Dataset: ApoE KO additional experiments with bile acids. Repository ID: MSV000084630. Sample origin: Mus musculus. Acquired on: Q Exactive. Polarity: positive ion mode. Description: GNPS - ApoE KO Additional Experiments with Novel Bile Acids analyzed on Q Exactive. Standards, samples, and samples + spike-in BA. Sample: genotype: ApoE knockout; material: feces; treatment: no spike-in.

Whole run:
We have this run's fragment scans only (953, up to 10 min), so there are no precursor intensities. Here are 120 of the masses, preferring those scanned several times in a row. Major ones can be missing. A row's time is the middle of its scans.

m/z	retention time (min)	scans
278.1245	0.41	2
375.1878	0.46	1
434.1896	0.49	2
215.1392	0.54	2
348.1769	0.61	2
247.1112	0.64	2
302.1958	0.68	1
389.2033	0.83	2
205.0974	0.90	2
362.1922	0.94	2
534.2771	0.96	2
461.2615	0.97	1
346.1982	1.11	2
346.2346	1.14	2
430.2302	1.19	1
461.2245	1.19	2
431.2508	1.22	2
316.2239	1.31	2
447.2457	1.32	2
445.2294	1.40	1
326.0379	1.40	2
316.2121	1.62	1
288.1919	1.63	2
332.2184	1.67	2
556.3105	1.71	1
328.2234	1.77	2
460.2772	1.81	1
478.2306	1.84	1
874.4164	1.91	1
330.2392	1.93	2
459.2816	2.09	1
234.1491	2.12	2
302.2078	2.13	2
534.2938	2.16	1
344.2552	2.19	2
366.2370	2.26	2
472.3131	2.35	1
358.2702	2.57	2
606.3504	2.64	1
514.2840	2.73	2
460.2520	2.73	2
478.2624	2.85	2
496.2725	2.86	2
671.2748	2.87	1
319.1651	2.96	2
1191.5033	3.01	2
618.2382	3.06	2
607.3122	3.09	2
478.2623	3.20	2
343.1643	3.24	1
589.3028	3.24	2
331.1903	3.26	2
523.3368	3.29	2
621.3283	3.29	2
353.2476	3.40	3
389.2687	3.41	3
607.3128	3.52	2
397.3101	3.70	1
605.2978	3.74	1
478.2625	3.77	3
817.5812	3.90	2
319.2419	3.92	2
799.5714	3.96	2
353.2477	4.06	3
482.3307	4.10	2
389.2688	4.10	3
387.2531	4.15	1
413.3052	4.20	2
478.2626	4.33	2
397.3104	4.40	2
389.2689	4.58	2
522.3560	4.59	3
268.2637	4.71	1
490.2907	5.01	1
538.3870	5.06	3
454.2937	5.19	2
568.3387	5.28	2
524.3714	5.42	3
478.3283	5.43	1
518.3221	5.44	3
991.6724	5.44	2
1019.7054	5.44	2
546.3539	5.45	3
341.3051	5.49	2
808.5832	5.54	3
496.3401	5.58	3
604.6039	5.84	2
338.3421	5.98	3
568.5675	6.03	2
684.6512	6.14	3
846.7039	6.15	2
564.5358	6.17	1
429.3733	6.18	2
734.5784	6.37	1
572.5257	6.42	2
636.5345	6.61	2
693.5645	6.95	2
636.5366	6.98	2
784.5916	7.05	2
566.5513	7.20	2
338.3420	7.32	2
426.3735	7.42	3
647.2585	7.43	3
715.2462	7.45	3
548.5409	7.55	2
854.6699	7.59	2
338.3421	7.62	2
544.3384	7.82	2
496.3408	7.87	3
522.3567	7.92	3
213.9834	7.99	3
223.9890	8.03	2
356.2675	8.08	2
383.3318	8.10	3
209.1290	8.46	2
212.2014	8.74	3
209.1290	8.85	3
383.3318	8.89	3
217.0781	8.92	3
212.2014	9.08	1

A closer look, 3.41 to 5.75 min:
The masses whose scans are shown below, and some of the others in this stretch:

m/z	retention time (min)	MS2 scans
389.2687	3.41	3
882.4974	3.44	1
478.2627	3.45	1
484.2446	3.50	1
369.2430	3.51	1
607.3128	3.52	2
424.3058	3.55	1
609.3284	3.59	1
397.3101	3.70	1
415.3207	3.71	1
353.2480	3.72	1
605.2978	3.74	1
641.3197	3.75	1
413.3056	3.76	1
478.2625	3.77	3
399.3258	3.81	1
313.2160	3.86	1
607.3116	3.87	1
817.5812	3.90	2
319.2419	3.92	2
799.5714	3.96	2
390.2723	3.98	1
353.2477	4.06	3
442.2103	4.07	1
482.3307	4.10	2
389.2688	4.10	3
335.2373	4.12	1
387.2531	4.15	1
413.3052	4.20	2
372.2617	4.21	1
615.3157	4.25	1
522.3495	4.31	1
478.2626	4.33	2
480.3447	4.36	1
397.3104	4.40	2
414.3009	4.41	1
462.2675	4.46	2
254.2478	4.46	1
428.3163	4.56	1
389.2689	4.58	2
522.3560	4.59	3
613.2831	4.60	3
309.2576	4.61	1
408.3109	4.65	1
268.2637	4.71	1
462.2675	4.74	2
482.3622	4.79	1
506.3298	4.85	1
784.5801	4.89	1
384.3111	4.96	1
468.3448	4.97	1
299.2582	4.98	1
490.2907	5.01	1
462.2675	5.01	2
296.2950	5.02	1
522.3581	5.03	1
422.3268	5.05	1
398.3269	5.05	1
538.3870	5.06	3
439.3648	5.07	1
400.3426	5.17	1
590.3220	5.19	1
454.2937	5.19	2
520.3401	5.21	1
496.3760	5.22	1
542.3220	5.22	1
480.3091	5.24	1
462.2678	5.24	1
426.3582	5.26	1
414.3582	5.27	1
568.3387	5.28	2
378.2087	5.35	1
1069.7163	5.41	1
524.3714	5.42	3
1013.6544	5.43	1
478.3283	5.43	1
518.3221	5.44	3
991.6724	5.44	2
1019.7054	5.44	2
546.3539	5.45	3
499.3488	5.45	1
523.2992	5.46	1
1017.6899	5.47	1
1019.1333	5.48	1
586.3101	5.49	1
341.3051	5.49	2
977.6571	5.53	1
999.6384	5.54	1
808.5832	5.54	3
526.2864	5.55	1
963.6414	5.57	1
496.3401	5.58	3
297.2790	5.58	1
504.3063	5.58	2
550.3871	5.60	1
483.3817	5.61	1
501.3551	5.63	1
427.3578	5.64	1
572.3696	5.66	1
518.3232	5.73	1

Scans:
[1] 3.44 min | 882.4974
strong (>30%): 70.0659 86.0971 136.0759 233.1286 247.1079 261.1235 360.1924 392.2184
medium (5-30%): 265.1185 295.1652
Small ions: 136.0759 C8H10NO+, 86.0971 C5H12N+, 70.0659 C4H8N+. Commonly read as 136.0759 (tyrosine immonium), 86.0971 (leucine or isoleucine immonium), 70.0659 (proline immonium), though other structures fit.

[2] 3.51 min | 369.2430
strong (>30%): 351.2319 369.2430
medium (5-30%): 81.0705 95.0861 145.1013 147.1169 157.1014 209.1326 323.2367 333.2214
Losses from the precursor: H2O to 351.2319, 2 H2O to 333.2214, CH2O2 to 323.2367. Small ions: 157.1014 C12H13+, 147.1169 C11H15+, 145.1013 C11H13+, 95.0861 C7H11+, 81.0705 C6H9+.

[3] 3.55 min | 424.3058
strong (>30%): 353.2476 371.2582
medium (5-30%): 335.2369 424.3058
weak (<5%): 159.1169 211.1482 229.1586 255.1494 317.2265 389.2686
Peaks explained: 371.2582 C24H35O3+, 353.2476 C24H33O2+. [M+NH4]+ of C24H38O5; best candidate, uncertain: 3-Dehydrocholic acid, CC(CCC(=O)O)C1CCC2C3C(O)CC4CC(=O)CCC4(C)C3CC(O)C12C. Likely class: Steroids and steroid derivatives.
Ranked candidates for C24H38O5 [M+NH4]+: 3-Dehydrocholic acid, CC(CCC(=O)O)C1CCC2C3C(O)CC4CC(=O)CCC4(C)C3CC(O)C12C 68%; something else 32%

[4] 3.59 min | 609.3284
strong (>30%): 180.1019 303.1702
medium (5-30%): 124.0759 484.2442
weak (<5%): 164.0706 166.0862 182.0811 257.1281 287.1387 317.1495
Fragment formulas: 303.1702 C17H23N2O3+, 180.1019 C10H14NO2+, 124.0759 C7H10NO+. C33H45N4O7+; most likely C33H44N4O7 as [M+H]+. No structure assigned. Likely class: Tetrapyrroles and derivatives.

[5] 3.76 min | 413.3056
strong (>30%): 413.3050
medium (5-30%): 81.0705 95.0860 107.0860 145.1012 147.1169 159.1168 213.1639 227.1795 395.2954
Fragment formulas: 213.1639 C16H21+, 159.1168 C12H15+, 95.0860 C7H11+. Ion formula C27H41O3+; adduct and structure open.

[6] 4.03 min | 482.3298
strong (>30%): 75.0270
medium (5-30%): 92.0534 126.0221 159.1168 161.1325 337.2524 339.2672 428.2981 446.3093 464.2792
Losses from the precursor: 2 H2O to 446.3093, 3 H2O to 428.2981. Assigned product ions: 92.0534 C3H10NS+, 75.0270 C3H7S+. [M+H]+ of C27H47NO4S; best candidate, uncertain: CSCCNC(=O)CCC(C)C1CCC2C3C(O)C(O)C4CC(O)CCC4(C)C3CCC12C. Likely class: Steroids and steroid derivatives.
Ranked candidates for C27H47NO4S [M+H]+: CSCCNC(=O)CCC(C)C1CCC2C3C(O)C(O)C4CC(O)CCC4(C)C3CCC12C 54%; CSCCNC(=O)CCC(C)C1CCC2C3C(O)CC4CC(O)CCC4(C)C3CC(O)C12C 17%; something else 29%

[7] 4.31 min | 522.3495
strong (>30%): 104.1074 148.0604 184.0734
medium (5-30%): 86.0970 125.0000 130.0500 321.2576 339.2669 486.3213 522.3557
Small ions: 130.0500 C5H8NO3+, 104.1074 C5H14NO+, 86.0970 C5H12N+. Commonly read as 104.1074 (choline), though other structures fit.

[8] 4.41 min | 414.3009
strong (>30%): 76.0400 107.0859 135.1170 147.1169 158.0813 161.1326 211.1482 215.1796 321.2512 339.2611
Small ions: 158.0813 C7H12NO3+, 147.1169 C11H15+, 135.1170 C10H15+, 107.0859 C8H11+, 76.0400 C2H6NO2+.

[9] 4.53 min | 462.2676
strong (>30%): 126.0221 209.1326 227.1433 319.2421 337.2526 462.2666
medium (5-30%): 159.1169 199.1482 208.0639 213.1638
Fragments: 337.2526 C24H33O+, 319.2421 C24H31+, 209.1326 C16H17+, 126.0221 C2H8NO3S+. Best ion formula, uncertain: C26H40NO4S+.

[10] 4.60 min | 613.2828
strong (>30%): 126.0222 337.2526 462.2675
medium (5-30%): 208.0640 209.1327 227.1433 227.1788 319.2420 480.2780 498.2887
Fragments: 227.1433 C16H19O+, 208.0640 C7H14NO4S+, 126.0222 C2H8NO3S+. Ion formula C26H49N2O10S2+; adduct and structure open. Likely class: Steroids and steroid derivatives.

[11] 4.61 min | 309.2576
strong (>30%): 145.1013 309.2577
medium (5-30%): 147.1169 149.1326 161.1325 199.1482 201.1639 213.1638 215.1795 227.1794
Ion formula C23H33+; adduct and structure open. Possibly formed in the source.

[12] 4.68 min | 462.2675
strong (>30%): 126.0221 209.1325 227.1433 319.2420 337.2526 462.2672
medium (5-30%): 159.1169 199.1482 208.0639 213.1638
Assigned ions: 337.2526 C24H33O+, 126.0221 C2H8NO3S+. Best ion formula, uncertain: C26H40NO4S+.

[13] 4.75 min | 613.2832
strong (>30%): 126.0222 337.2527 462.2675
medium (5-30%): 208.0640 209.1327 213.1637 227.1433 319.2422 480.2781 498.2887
Assigned ions: 227.1433 C16H19O+, 126.0222 C2H8NO3S+. Ion formula C26H49N2O10S2+; adduct and structure open. Likely class: Steroids and steroid derivatives.

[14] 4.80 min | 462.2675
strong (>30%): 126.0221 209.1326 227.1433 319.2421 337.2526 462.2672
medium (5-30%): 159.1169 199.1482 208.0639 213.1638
Assigned product ions: 337.2526 C24H33O+, 319.2421 C24H31+, 126.0221 C2H8NO3S+. Best ion formula, uncertain: C26H40NO4S+.

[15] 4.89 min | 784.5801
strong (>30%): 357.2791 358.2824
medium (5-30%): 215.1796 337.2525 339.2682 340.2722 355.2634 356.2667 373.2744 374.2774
Best ion formula, uncertain: C40H82NO13+. The call may need more than this one scan.
Ranked candidates for C40H78O13 [M+NH4]+: CCCCCCCCC=CCCCCCCCC(=O)OCCOCCOCCOCCOCCOCCOCCOCCOCCOCCOCCO (in silico) 11%; something else 89%

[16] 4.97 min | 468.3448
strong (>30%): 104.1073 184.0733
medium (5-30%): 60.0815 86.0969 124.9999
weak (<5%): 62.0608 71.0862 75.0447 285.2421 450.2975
Assigned ions: 184.0733 C5H15NO4P+, 124.9999 C2H6O4P+, 104.1073 C5H14NO+, 86.0969 C5H12N+, 62.0608 C2H8NO+, 60.0815 C3H10N+. Probably LPC O-15:0, C23H50NO6P, as [M+H]+.

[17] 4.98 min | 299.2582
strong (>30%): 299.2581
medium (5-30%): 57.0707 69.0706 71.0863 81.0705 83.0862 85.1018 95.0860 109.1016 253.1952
Peaks explained: 95.0860 C7H11+, 71.0863 C5H11+, 57.0707 C4H9+. Tentatively the lipid MG 15:0 (C18H36O4, [M+H-H2O]+).

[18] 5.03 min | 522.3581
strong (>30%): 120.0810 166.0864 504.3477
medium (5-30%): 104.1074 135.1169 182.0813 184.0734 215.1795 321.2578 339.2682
Losses from the precursor: H2O to 504.3477. Assigned ions: 504.3477 C33H46NO3+, 166.0864 C9H12NO2+, 120.0810 C8H10N+. C33H48NO4+; most likely C33H49NO5 as [M+H-H2O]+. No structure assigned. Likely class: Steroids and steroid derivatives.
Ranked candidates: Phe-DCA, CC(CCC(=O)NC(Cc1ccccc1)C(=O)O)C1CCC2C3CCC4CC(O)CCC4(C)C3CC(O)C12C as [M+H-H2O]+ 10%; CC(CCC(=O)NC(Cc1ccccc1)C(=O)O)C1CCC2C3CC=C4CC(O)CCC4(C)C3CCC12C as [M+H]+ 9%; Phenylalanine conjugated chenodeoxycholic acid, CC(CCC(=O)NC(Cc1ccccc1)C(=O)O)C1CCC2C3C(O)CC4CC(O)CCC4(C)C3CCC12C as [M+H-H2O]+ 5%; something else 76%

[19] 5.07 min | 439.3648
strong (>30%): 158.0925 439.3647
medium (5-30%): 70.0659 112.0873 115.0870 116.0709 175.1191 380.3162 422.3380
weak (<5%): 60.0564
Losses from the precursor: NH3 to 422.3380. Assigned ions: 158.0925 C6H12N3O2+, 70.0659 C4H8N+. Tentatively the lipid FA 18:1 amide of arginine (C24H46N4O3, [M+H]+).

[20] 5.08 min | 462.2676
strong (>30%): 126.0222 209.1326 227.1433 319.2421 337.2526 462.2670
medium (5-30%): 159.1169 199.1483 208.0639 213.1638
Fragment formulas: 337.2526 C24H33O+, 319.2421 C24H31+, 209.1326 C16H17+, 126.0222 C2H8NO3S+. Best ion formula, uncertain: C26H40NO4S+.

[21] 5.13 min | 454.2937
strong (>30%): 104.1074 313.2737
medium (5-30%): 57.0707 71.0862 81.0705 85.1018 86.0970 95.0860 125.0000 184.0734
Ion formula C21H45NO7P+; adduct and structure open.

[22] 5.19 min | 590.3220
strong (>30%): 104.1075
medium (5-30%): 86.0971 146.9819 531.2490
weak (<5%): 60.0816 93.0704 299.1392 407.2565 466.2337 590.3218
Losses from the precursor: C3H9N to 531.2490. Tentatively the lipid LPC 22:6 (C30H50NO7P, [M+Na]+).

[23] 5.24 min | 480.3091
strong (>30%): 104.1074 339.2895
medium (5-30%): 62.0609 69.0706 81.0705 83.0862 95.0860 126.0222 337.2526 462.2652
Assigned product ions: 339.2895 C21H39O3+, 104.1074 C5H14NO+, 62.0609 C2H8NO+. Ion formula C23H47NO7P+; adduct and structure open. Likely class: Glycerophospholipids.

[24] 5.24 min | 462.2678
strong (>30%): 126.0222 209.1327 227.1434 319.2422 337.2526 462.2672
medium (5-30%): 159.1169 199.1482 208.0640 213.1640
Assigned ions: 337.2526 C24H33O+, 319.2422 C24H31+, 227.1434 C16H19O+, 209.1327 C16H17+, 208.0640 C7H14NO4S+, 126.0222 C2H8NO3S+. Best ion formula, uncertain: C26H40NO4S+.

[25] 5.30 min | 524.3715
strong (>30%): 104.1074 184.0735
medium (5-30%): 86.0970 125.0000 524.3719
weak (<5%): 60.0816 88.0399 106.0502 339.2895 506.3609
Fragment formulas: 184.0735 C5H15NO4P+, 104.1074 C5H14NO+, 86.0970 C5H12N+. Fragments are those of a lysophosphatidylcholine. Mass fits LPC 18:0, C26H54NO7P, as [M+H]+.

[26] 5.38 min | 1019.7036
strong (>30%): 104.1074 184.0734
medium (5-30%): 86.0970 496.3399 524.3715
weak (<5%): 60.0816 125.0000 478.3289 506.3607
Small ions: 104.1074 C5H14NO+, 86.0970 C5H12N+. Commonly read as 104.1074 (choline), though other structures fit.

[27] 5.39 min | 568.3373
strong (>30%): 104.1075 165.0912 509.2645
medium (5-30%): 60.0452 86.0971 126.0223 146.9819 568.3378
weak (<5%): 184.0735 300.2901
Losses from the precursor: C3H9N to 509.2645. Fragment formulas: 509.2645 C25H43NaO7P+, 165.0912 C10H13O2+, 146.9819 C2H5NaO4P+, 104.1075 C5H14NO+. Tentatively the lipid LPC 20:3 (C28H52NO7P, [M+Na]+).

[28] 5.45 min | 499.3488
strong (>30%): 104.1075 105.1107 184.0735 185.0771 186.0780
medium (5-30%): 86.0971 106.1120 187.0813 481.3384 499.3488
Losses from the precursor: H2O to 481.3384. Small ions: 104.1075 C5H14NO+, 86.0971 C5H12N+. Commonly read as 104.1075 (choline), though other structures fit.

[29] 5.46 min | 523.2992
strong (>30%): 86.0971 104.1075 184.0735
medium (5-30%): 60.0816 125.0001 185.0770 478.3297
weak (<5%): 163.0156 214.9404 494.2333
Small ions: 104.1075 C5H14NO+, 86.0971 C5H12N+. Commonly read as 104.1075 (choline), though other structures fit. Formula candidates: C25H44N2NaO8+, score 0.21.

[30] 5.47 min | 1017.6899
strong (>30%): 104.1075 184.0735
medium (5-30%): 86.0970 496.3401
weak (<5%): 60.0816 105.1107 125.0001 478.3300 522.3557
Small ions: 104.1075 C5H14NO+, 86.0970 C5H12N+. Commonly read as 104.1075 (choline), though other structures fit.

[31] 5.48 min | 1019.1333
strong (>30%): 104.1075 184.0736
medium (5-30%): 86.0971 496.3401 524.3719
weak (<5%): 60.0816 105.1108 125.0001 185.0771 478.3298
Small ions: 104.1075 C5H14NO+, 86.0971 C5H12N+. Commonly read as 104.1075 (choline), though other structures fit.

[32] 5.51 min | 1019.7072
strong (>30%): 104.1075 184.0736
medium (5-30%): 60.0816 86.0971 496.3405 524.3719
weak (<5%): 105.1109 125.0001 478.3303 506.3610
Small ions: 104.1075 C5H14NO+, 86.0971 C5H12N+. Commonly read as 104.1075 (choline), though other structures fit.

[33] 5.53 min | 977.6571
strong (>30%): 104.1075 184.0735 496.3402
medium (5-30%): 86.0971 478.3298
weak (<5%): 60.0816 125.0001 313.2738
Small ions: 104.1075 C5H14NO+, 86.0971 C5H12N+. Commonly read as 104.1075 (choline), though other structures fit.

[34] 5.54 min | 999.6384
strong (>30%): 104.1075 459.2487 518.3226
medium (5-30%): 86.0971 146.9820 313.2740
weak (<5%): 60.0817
Small ions: 104.1075 C5H14NO+, 86.0971 C5H12N+. Commonly read as 104.1075 (choline), though other structures fit.

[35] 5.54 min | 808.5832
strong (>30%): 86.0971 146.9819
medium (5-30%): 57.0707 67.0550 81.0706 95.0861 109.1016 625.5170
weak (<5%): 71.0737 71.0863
Peaks explained: 146.9819 C2H5NaO4P+, 95.0861 C7H11+, 86.0971 C5H12N+, 81.0706 C6H9+, 67.0550 C5H7+, 57.0707 C4H9+. C44H84NNaO8P+; most likely C44H84NO8P as [M+Na]+. No structure assigned. Likely class: Glycerophospholipids.

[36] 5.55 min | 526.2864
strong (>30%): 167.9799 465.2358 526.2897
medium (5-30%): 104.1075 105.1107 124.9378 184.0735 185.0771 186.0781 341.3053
Small ions: 104.1075 C5H14NO+. Commonly read as 104.1075 (choline), though other structures fit.

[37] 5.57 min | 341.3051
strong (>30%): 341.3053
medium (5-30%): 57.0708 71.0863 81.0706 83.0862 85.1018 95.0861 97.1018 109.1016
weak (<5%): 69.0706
Fragment formulas: 71.0863 C5H11+, 57.0708 C4H9+. Probably MG 18:0, C21H42O4, as [M+H-H2O]+.

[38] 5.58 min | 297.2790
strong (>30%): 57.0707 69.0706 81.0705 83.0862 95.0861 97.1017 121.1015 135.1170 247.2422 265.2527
Losses from the precursor: CH4O to 265.2527. Assigned ions: 247.2422 C18H31+, 135.1170 C10H15+, 69.0706 C5H9+. Tentatively the lipid FA 18:1 methyl ester (C19H36O2, [M+H]+).

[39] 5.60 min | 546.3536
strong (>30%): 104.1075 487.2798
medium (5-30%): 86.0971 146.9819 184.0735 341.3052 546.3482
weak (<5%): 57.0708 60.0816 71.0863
This mass peaks at the same time as that of scan 25, and together they fit one molecule, C26H54NO7P, as [M+H]+ there and [M+Na]+ here. So this ion is probably C26H54NNaO7P+.

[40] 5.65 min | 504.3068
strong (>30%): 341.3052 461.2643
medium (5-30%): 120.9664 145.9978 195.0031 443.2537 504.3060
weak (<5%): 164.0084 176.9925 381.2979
Assigned product ions: 461.2643 C21H43NaO7P+, 443.2537 C21H41NaO6P+, 341.3052 C21H41O3+, 195.0031 C3H9NaO6P+. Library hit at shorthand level: LPE 18:0 | C23H48NO7P | [M+Na]+. The spectrum gives chain length, not branching or attachment site. Compound class: lysophosphatidylethanolamine.

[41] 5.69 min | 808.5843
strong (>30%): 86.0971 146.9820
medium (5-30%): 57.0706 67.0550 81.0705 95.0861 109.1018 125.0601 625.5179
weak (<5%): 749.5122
C44H84NNaO8P+; most likely C44H84NO8P as [M+Na]+. No structure assigned. Likely class: Glycerophospholipids.

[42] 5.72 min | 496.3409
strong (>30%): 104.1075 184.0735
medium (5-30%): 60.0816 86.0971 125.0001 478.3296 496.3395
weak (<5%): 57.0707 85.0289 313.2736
Fragments: 478.3296 C24H49NO6P+, 184.0735 C5H15NO4P+, 104.1075 C5H14NO+, 86.0971 C5H12N+. Fragments are those of a lysophosphatidylcholine. Mass fits LPC 16:0, C24H50NO7P, as [M+H]+.

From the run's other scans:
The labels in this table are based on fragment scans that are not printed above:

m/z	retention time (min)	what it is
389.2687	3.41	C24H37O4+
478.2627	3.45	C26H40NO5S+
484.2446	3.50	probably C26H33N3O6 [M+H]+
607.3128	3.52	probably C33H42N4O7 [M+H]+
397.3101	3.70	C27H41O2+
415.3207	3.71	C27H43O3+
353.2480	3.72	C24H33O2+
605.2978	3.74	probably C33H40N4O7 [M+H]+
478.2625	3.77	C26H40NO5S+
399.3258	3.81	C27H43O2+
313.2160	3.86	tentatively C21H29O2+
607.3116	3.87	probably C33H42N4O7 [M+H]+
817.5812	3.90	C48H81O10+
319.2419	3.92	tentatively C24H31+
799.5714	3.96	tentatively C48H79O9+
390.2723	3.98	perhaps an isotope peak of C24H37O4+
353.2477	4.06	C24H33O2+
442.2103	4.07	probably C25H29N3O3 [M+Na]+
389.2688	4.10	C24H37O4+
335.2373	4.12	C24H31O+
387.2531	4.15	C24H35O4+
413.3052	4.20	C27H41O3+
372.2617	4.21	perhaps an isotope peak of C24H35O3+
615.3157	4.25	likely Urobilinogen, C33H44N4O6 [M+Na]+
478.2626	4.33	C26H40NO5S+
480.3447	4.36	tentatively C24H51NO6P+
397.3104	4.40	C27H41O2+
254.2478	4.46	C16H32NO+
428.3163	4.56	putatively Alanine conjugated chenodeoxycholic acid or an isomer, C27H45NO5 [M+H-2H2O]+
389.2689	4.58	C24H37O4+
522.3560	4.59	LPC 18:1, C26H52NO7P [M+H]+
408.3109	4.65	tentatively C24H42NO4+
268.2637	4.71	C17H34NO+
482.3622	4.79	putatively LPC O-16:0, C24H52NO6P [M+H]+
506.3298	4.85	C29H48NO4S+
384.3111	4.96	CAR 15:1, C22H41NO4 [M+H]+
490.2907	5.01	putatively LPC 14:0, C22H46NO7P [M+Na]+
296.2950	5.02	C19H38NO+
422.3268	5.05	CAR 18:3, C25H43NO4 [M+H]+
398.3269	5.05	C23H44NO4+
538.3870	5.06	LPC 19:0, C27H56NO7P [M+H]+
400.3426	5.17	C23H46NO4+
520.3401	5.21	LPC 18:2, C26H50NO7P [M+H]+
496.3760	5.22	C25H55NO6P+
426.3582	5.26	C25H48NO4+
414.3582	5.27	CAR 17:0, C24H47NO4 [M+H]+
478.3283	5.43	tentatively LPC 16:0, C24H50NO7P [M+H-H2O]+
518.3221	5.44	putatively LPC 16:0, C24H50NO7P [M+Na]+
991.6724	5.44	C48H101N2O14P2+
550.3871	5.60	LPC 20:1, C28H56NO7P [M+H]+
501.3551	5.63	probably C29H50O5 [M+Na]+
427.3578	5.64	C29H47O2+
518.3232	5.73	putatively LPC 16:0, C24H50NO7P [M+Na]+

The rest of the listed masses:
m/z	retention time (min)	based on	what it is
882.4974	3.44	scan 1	unknown
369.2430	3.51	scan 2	unknown
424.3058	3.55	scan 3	tentatively 3-Dehydrocholic acid, C24H38O5 [M+NH4]+
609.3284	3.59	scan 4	probably C33H44N4O7 [M+H]+
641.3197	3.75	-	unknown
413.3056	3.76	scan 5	C27H41O3+
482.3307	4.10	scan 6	tentatively CSCCNC(=O)CCC(C)C1CCC2C3C(O)C(O)C4CC(O)CCC4(C)C3CCC12C, C27H47NO4S [M+H]+
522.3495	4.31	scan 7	unknown
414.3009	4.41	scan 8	unknown
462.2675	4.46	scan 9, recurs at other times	tentatively C26H40NO4S+ (perhaps background, or a peak's tail)
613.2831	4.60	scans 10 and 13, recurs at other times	C26H49N2O10S2+ (perhaps background, or a peak's tail)
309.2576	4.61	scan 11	probably C23H33+
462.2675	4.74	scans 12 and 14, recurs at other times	tentatively C26H40NO4S+ (perhaps background, or a peak's tail)
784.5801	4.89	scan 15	tentatively C40H82NO13+
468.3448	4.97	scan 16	likely LPC O-15:0, C23H50NO6P [M+H]+
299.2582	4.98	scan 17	tentatively MG 15:0, C18H36O4 [M+H-H2O]+
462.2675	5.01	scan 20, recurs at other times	tentatively C26H40NO4S+ (perhaps background, or a peak's tail)
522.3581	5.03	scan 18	probably C33H49NO5 [M+H-H2O]+
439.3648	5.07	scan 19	tentatively FA 18:1 amide of arginine, C24H46N4O3 [M+H]+
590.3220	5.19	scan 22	tentatively LPC 22:6, C30H50NO7P [M+Na]+
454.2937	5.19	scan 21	C21H45NO7P+
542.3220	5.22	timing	probably [M+Na]+ of the molecule that gives 520.3401 (LPC 18:2)
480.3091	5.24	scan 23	C23H47NO7P+
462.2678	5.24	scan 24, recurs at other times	tentatively C26H40NO4S+ (perhaps background, or a peak's tail)
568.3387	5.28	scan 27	tentatively LPC 20:3, C28H52NO7P [M+Na]+
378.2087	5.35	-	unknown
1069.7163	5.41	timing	probably [2M+Na]+ of the molecule that gives 524.3714 (LPC 18:0)
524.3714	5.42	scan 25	LPC 18:0, C26H54NO7P [M+H]+
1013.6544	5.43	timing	probably [2M+Na]+ of the molecule that gives 518.3221 (putatively LPC 16:0)
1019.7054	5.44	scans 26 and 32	unknown
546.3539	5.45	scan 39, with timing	probably [M+Na]+ of the molecule that gives 524.3714 (LPC 18:0)
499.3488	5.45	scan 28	unknown
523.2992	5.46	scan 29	unknown
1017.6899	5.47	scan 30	unknown
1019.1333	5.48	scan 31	unknown
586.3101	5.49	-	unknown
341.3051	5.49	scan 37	likely MG 18:0, C21H42O4 [M+H-H2O]+
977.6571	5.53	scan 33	unknown
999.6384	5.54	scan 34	unknown
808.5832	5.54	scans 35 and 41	probably C44H84NO8P [M+Na]+
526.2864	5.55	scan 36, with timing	probably [M+2Na-H]+ of the molecule that gives 504.3063 (putatively LPE 18:0)
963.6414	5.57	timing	probably [2M+H]+ of the molecule that gives 504.3063 (putatively LPE 18:0)
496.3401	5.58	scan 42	LPC 16:0, C24H50NO7P [M+H]+
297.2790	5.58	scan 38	tentatively FA 18:1 methyl ester, C19H36O2 [M+H]+
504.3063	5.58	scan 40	putatively LPE 18:0, C23H48NO7P [M+Na]+
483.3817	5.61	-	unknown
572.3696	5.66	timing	probably [M+Na]+ of the molecule that gives 550.3871 (LPC 20:1)

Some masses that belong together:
- At 5.21 min, 2 masses probably come from one molecule, LPC 18:2 (C26H50NO7P): 520.3401 [M+H]+ and 542.3220 [M+Na]+.
- At 5.42 min, 3 masses probably come from one molecule, LPC 18:0 (C26H54NO7P): 524.3714 [M+H]+, 546.3539 [M+Na]+ and 1069.7163 [2M+Na]+.
- At 5.44 min, 2 masses probably come from one molecule, putatively LPC 16:0 (C24H50NO7P): 518.3221 [M+Na]+ and 1013.6544 [2M+Na]+.
- At 5.58 min, 3 masses probably come from one molecule, putatively LPE 18:0 (C23H48NO7P): 504.3063 [M+Na]+, 526.2864 [M+2Na-H]+ and 963.6414 [2M+H]+.
- At 5.60 min, 2 masses probably come from one molecule, LPC 20:1 (C28H56NO7P): 550.3871 [M+H]+ and 572.3696 [M+Na]+.